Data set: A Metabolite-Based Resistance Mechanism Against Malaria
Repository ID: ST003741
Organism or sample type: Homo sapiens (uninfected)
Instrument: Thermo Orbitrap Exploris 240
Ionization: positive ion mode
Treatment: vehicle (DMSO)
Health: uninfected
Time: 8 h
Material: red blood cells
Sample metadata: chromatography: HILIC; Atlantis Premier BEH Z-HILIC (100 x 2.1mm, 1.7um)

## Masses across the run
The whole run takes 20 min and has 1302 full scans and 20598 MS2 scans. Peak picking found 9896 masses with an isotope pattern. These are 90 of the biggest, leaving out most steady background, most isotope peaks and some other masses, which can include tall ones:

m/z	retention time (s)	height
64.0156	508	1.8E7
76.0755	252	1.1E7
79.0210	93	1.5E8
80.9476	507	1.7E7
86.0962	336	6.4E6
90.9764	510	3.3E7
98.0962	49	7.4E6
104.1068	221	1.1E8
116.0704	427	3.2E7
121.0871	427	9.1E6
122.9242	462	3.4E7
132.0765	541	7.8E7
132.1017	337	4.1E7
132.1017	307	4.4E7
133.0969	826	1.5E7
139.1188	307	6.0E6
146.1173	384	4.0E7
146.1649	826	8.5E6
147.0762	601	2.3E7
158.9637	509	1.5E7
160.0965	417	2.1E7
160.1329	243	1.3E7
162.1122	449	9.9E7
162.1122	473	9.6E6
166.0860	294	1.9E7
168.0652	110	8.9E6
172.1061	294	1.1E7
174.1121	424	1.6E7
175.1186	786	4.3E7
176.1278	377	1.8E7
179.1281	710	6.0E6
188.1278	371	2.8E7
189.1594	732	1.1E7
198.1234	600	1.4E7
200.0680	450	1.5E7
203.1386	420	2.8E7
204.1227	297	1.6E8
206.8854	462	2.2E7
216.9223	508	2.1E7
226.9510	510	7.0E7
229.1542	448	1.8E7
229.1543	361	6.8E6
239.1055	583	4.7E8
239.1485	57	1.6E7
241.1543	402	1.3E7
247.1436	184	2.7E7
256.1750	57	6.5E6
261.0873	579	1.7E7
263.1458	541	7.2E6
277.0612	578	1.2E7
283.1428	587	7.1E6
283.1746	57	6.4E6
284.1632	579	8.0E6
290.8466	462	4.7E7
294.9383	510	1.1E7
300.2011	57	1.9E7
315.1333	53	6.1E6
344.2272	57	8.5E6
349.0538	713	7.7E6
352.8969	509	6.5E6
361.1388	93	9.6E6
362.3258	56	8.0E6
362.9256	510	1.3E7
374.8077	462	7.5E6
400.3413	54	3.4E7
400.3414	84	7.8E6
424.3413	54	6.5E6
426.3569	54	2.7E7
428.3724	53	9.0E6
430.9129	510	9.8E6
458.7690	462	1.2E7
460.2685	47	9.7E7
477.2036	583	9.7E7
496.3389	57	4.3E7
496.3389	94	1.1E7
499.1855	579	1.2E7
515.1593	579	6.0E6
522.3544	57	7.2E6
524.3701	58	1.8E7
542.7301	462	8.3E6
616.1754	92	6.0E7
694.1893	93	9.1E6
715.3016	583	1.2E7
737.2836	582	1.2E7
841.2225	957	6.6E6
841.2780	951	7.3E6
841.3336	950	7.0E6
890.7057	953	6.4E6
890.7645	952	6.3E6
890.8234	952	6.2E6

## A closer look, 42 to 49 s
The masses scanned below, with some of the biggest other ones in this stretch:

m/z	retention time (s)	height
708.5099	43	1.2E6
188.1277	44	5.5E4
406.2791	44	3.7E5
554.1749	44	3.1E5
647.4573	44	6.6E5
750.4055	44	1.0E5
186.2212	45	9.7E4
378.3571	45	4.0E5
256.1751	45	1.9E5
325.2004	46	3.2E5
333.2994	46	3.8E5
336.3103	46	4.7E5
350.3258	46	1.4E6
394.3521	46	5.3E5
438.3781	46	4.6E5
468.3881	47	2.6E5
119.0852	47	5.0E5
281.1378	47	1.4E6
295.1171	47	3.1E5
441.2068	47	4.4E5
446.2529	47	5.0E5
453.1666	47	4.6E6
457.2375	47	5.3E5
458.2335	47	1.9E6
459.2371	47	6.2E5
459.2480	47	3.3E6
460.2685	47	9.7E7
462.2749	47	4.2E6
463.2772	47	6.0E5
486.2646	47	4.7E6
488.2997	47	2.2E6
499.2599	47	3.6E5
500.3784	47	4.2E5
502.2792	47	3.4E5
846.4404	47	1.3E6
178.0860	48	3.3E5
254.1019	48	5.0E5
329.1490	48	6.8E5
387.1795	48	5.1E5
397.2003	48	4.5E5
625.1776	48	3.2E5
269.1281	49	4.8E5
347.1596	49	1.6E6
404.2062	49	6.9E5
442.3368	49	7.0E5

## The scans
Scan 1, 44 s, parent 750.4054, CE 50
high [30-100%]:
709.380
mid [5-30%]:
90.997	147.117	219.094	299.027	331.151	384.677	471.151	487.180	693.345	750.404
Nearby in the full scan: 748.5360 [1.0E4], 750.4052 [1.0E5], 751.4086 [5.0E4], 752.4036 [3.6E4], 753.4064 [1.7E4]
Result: By mass alone: 147.117 C11H15+. Formula: undetermined. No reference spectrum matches.

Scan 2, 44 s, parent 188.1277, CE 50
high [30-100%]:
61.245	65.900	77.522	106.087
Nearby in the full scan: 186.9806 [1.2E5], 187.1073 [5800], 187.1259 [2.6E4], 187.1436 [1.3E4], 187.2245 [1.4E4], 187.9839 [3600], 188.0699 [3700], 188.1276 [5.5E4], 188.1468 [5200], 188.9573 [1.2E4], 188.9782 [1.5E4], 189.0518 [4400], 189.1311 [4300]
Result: Best ion formula, uncertain: C9H18NO3+. This scan alone may not settle the call. Some main peaks are unassigned, so the spectrum may be mixed.

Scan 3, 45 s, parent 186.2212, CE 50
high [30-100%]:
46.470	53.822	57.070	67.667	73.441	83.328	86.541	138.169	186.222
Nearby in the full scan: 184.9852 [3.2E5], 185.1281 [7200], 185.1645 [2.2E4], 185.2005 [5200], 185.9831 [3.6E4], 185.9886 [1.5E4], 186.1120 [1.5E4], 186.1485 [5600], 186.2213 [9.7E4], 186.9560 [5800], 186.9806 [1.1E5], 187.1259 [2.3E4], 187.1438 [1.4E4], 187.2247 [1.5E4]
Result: Composition C12H28N+; not identified further. This scan alone may not settle the call. Some main peaks are unassigned, so the spectrum may be mixed.

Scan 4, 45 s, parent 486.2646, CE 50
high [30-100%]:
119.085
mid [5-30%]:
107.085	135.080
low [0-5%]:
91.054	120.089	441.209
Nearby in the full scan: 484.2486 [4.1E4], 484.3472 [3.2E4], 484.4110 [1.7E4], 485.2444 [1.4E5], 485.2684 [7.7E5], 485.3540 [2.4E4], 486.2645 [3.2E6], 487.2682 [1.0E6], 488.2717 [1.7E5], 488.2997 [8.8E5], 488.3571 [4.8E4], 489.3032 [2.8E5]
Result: By mass alone: 135.080 C9H11O+, 119.085 C9H11+, 107.085 C8H11+. Formula candidates: C19H40N3O11+ 0.09. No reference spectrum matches.

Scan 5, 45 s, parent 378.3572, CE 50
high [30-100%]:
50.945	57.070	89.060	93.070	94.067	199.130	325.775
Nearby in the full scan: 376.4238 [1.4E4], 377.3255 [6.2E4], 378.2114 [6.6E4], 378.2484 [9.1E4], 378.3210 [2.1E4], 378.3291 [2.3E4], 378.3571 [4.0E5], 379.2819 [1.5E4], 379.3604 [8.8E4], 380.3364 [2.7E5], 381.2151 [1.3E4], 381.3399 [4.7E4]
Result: [M+NH4]+ of C21H44O4; a weak lead is 2-[2-(2-pentadecoxyethoxy)ethoxy]ethanol, CCCCCCCCCCCCCCCOCCOCCOCCO or something close to it. This scan alone may not settle the call. Estimated probability 0.51.
Possible structures for C21H44O4 [M+NH4]+ (probability):
2-[2-(2-pentadecoxyethoxy)ethoxy]ethanol, CCCCCCCCCCCCCCCOCCOCCOCCO: 26%
none of these: 74%

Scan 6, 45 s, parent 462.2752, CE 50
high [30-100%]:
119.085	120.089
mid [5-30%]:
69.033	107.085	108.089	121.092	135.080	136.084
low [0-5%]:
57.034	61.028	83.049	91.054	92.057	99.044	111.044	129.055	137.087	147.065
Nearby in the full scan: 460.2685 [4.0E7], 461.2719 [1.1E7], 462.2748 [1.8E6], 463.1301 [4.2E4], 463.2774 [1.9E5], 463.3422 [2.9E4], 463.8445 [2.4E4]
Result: Best ion formula, uncertain: C26H38NO6+. The selected precursor is its M+2 isotope peak. Estimated probability 0.57.

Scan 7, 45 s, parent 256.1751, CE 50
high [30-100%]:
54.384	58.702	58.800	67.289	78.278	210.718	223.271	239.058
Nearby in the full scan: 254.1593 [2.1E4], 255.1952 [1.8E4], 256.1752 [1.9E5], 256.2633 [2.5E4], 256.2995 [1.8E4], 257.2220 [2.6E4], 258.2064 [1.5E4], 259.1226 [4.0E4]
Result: Composition C10H26NO6+; not identified further. This scan alone may not settle the call. Some main peaks are unassigned, so the spectrum may be mixed.

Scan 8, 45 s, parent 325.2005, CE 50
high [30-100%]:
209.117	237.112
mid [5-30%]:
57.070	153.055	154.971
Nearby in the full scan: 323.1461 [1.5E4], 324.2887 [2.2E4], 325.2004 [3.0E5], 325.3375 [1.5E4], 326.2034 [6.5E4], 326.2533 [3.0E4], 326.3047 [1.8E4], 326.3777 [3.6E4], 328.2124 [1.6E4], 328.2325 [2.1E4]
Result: Likely formula C18H28O5 ([M+H]+, ion C18H29O5+). This scan alone may not settle the call. Estimated probability 0.78.

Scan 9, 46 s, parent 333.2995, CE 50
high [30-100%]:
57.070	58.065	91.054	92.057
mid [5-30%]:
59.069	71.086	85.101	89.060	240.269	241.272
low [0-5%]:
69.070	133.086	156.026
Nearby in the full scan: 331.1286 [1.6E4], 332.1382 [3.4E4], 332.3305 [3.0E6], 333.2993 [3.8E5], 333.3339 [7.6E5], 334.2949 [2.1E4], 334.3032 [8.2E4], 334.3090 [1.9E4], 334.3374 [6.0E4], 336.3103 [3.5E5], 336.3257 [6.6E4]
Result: Assigned ions: 91.054 C7H7+, 85.101 C6H13+, 71.086 C5H11+, 57.070 C4H9+. [M+H]+ of C19H40O4; a weak lead is 2-[2-(2-tridecoxyethoxy)ethoxy]ethanol, CCCCCCCCCCCCCOCCOCCOCCO or something close to it. Estimated probability 0.52. The spectrum may be mixed.

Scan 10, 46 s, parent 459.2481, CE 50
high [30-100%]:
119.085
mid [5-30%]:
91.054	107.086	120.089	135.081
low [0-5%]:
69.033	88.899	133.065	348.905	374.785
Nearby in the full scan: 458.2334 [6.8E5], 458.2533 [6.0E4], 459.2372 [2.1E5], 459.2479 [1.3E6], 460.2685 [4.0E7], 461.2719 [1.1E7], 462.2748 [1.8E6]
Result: Formula candidates: C25H35N2O6+ 0.80. Top candidate: [M+H]+ of C25H34N2O6. Under C25H35N2O6+: assigned ions: 119.085 C9H11+, 107.086 C8H11+. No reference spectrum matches.

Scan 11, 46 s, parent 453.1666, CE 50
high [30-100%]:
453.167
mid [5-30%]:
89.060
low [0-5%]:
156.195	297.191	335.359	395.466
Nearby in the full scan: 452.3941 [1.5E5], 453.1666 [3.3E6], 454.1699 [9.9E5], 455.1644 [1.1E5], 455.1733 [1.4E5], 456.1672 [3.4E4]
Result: Best ion formula, uncertain: C24H30KO6+. This ion alone may not settle the call.

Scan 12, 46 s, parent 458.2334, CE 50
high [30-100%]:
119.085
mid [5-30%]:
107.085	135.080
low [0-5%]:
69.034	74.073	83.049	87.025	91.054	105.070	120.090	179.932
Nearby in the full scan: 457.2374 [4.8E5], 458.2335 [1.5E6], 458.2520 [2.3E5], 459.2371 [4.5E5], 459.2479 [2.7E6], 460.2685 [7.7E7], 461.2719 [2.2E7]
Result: By mass alone: 135.080 C9H11O+, 119.085 C9H11+, 107.085 C8H11+. Formula candidates: C17H36N3O11+ 0.15. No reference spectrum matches.

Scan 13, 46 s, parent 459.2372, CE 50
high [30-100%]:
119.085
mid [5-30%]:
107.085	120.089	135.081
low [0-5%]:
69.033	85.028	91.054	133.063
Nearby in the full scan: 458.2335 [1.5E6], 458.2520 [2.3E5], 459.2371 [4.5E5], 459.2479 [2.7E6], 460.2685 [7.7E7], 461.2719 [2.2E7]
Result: By mass alone: 119.085 C9H11+, 107.085 C8H11+. Formula: undetermined. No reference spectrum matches. The spectrum may be mixed.

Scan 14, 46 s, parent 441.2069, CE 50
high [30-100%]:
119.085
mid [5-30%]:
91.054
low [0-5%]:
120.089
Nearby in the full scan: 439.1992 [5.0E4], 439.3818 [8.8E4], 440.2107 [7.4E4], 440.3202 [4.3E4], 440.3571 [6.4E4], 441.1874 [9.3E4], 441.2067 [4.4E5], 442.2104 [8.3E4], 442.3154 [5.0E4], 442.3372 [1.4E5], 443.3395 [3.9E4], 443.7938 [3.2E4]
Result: By mass alone: 119.085 C9H11+, 91.054 C7H7+. Formula: undetermined. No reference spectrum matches.

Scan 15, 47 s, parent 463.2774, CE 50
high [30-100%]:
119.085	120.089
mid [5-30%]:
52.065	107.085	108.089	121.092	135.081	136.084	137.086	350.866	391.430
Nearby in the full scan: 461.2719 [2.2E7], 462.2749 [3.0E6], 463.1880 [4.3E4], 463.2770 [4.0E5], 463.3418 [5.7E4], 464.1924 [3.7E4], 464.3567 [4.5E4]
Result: Best ion formula, uncertain: C23H40N2NaO6+. This ion alone may not settle the call. Estimated probability 0.52.

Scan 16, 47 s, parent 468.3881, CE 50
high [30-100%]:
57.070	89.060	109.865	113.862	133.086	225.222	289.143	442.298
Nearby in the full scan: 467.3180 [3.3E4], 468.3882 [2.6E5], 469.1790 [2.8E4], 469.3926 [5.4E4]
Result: [M+NH4]+ of C24H50O7; a weak lead is Hexaethylene glycol monododecyl ether, CCCCCCCCCCCCOCCOCCOCCOCCOCCOCCO or something close to it. This scan alone may not settle the call. Estimated probability 0.50.
Possible structures for C24H50O7 [M+NH4]+ (probability):
Hexaethylene glycol monododecyl ether, CCCCCCCCCCCCOCCOCCOCCOCCOCCOCCO: 20%
none of these: 80%

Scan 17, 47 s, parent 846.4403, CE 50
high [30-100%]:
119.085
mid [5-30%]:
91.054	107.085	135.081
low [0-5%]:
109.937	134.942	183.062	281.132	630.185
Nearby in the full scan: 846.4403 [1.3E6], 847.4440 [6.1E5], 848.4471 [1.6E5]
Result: By mass alone: 135.081 C9H11O+, 119.085 C9H11+, 107.085 C8H11+, 91.054 C7H7+. Formula: undetermined. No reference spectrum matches.

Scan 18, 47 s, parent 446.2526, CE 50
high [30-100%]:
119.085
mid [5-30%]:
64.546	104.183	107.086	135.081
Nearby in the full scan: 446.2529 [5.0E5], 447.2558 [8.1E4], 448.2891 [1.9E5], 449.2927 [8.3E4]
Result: Fragments: 135.081 C9H11O+, 119.085 C9H11+, 107.086 C8H11+. Likely formula C25H32O6 ([M+NH4]+, ion C25H36NO6+). Estimated probability 0.89.
Possible structures for C25H32O6 [M+NH4]+ (probability):
Cc1ccc(C2OC(C(O)CO)C3OC(c4ccc(C)c(C)c4)OC(C)C3O2)cc1C: 13%
Cc1ccc(C2OC3COC(c4ccc(C(C)C)cc4)OC3C(C(O)CO)O2)cc1C: 9%
Cc1ccc(C2OCC3OC(c4ccc(C(C)C)cc4)OC(C(O)CO)C3O2)cc1C: 5%
none of these: 73%

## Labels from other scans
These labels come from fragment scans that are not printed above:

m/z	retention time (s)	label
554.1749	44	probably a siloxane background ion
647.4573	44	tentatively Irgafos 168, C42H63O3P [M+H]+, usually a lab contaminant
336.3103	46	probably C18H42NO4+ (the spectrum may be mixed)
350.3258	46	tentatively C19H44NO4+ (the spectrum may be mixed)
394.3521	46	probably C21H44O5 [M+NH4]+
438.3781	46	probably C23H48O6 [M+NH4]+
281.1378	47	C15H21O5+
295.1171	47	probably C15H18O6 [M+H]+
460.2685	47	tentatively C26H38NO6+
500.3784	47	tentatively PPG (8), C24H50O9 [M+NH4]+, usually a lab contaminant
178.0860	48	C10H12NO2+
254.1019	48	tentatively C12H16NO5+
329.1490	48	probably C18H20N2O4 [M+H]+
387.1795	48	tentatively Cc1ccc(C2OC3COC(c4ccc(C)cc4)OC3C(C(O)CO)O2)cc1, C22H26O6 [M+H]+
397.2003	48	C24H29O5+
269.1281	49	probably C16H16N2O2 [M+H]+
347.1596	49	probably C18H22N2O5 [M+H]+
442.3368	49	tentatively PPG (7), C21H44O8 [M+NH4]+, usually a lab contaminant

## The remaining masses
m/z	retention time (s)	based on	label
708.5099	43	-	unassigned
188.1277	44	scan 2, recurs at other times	tentatively C9H18NO3+ (the spectrum may be mixed) (perhaps background, or a peak's tail)
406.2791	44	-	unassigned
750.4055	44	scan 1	unassigned
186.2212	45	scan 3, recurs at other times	probably C12H28N+ (the spectrum may be mixed) (perhaps background, or a peak's tail)
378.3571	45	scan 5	tentatively 2-[2-(2-pentadecoxyethoxy)ethoxy]ethanol or an isomer, C21H44O4 [M+NH4]+, usually a lab contaminant
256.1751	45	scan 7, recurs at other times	probably C10H26NO6+ (the spectrum may be mixed) (perhaps background, or a peak's tail)
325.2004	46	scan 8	probably C18H28O5 [M+H]+
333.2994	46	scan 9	tentatively 2-[2-(2-tridecoxyethoxy)ethoxy]ethanol or an isomer, C19H40O4 [M+H]+ (the spectrum may be mixed), usually a lab contaminant
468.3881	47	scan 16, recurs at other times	tentatively Hexaethylene glycol monododecyl ether or an isomer, C24H50O7 [M+NH4]+, usually a lab contaminant (perhaps background, or a peak's tail)
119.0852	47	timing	probably an in-source fragment of the molecule that gives 446.2529 (C25H32O6)
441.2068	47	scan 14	unassigned
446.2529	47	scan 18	probably C25H32O6 [M+NH4]+
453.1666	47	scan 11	tentatively C24H30KO6+
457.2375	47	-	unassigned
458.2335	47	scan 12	unassigned
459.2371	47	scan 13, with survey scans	probably an isotope peak of 458.2335
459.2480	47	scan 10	unassigned
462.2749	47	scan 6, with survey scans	probably an isotope peak of 460.2685
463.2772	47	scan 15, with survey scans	probably an isotope peak of 460.2685, and not the ion that its scan alone suggests
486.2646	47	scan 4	unassigned
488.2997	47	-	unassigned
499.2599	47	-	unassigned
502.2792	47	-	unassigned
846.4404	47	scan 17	unassigned
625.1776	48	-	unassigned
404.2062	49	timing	probably [M+NH4]+ of the molecule that gives 387.1795 (C22H26O6)

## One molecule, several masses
- At 47 s, 2 masses probably come from one molecule, C25H32O6: 446.2529 [M+NH4]+ and 119.0852 fragment.
- At 48 s, 2 masses probably come from one molecule, tentatively Cc1ccc(C2OC3COC(c4ccc(C)cc4)OC3C(C(O)CO)O2)cc1 (C22H26O6): 387.1795 [M+H]+ and 404.2062 [M+NH4]+.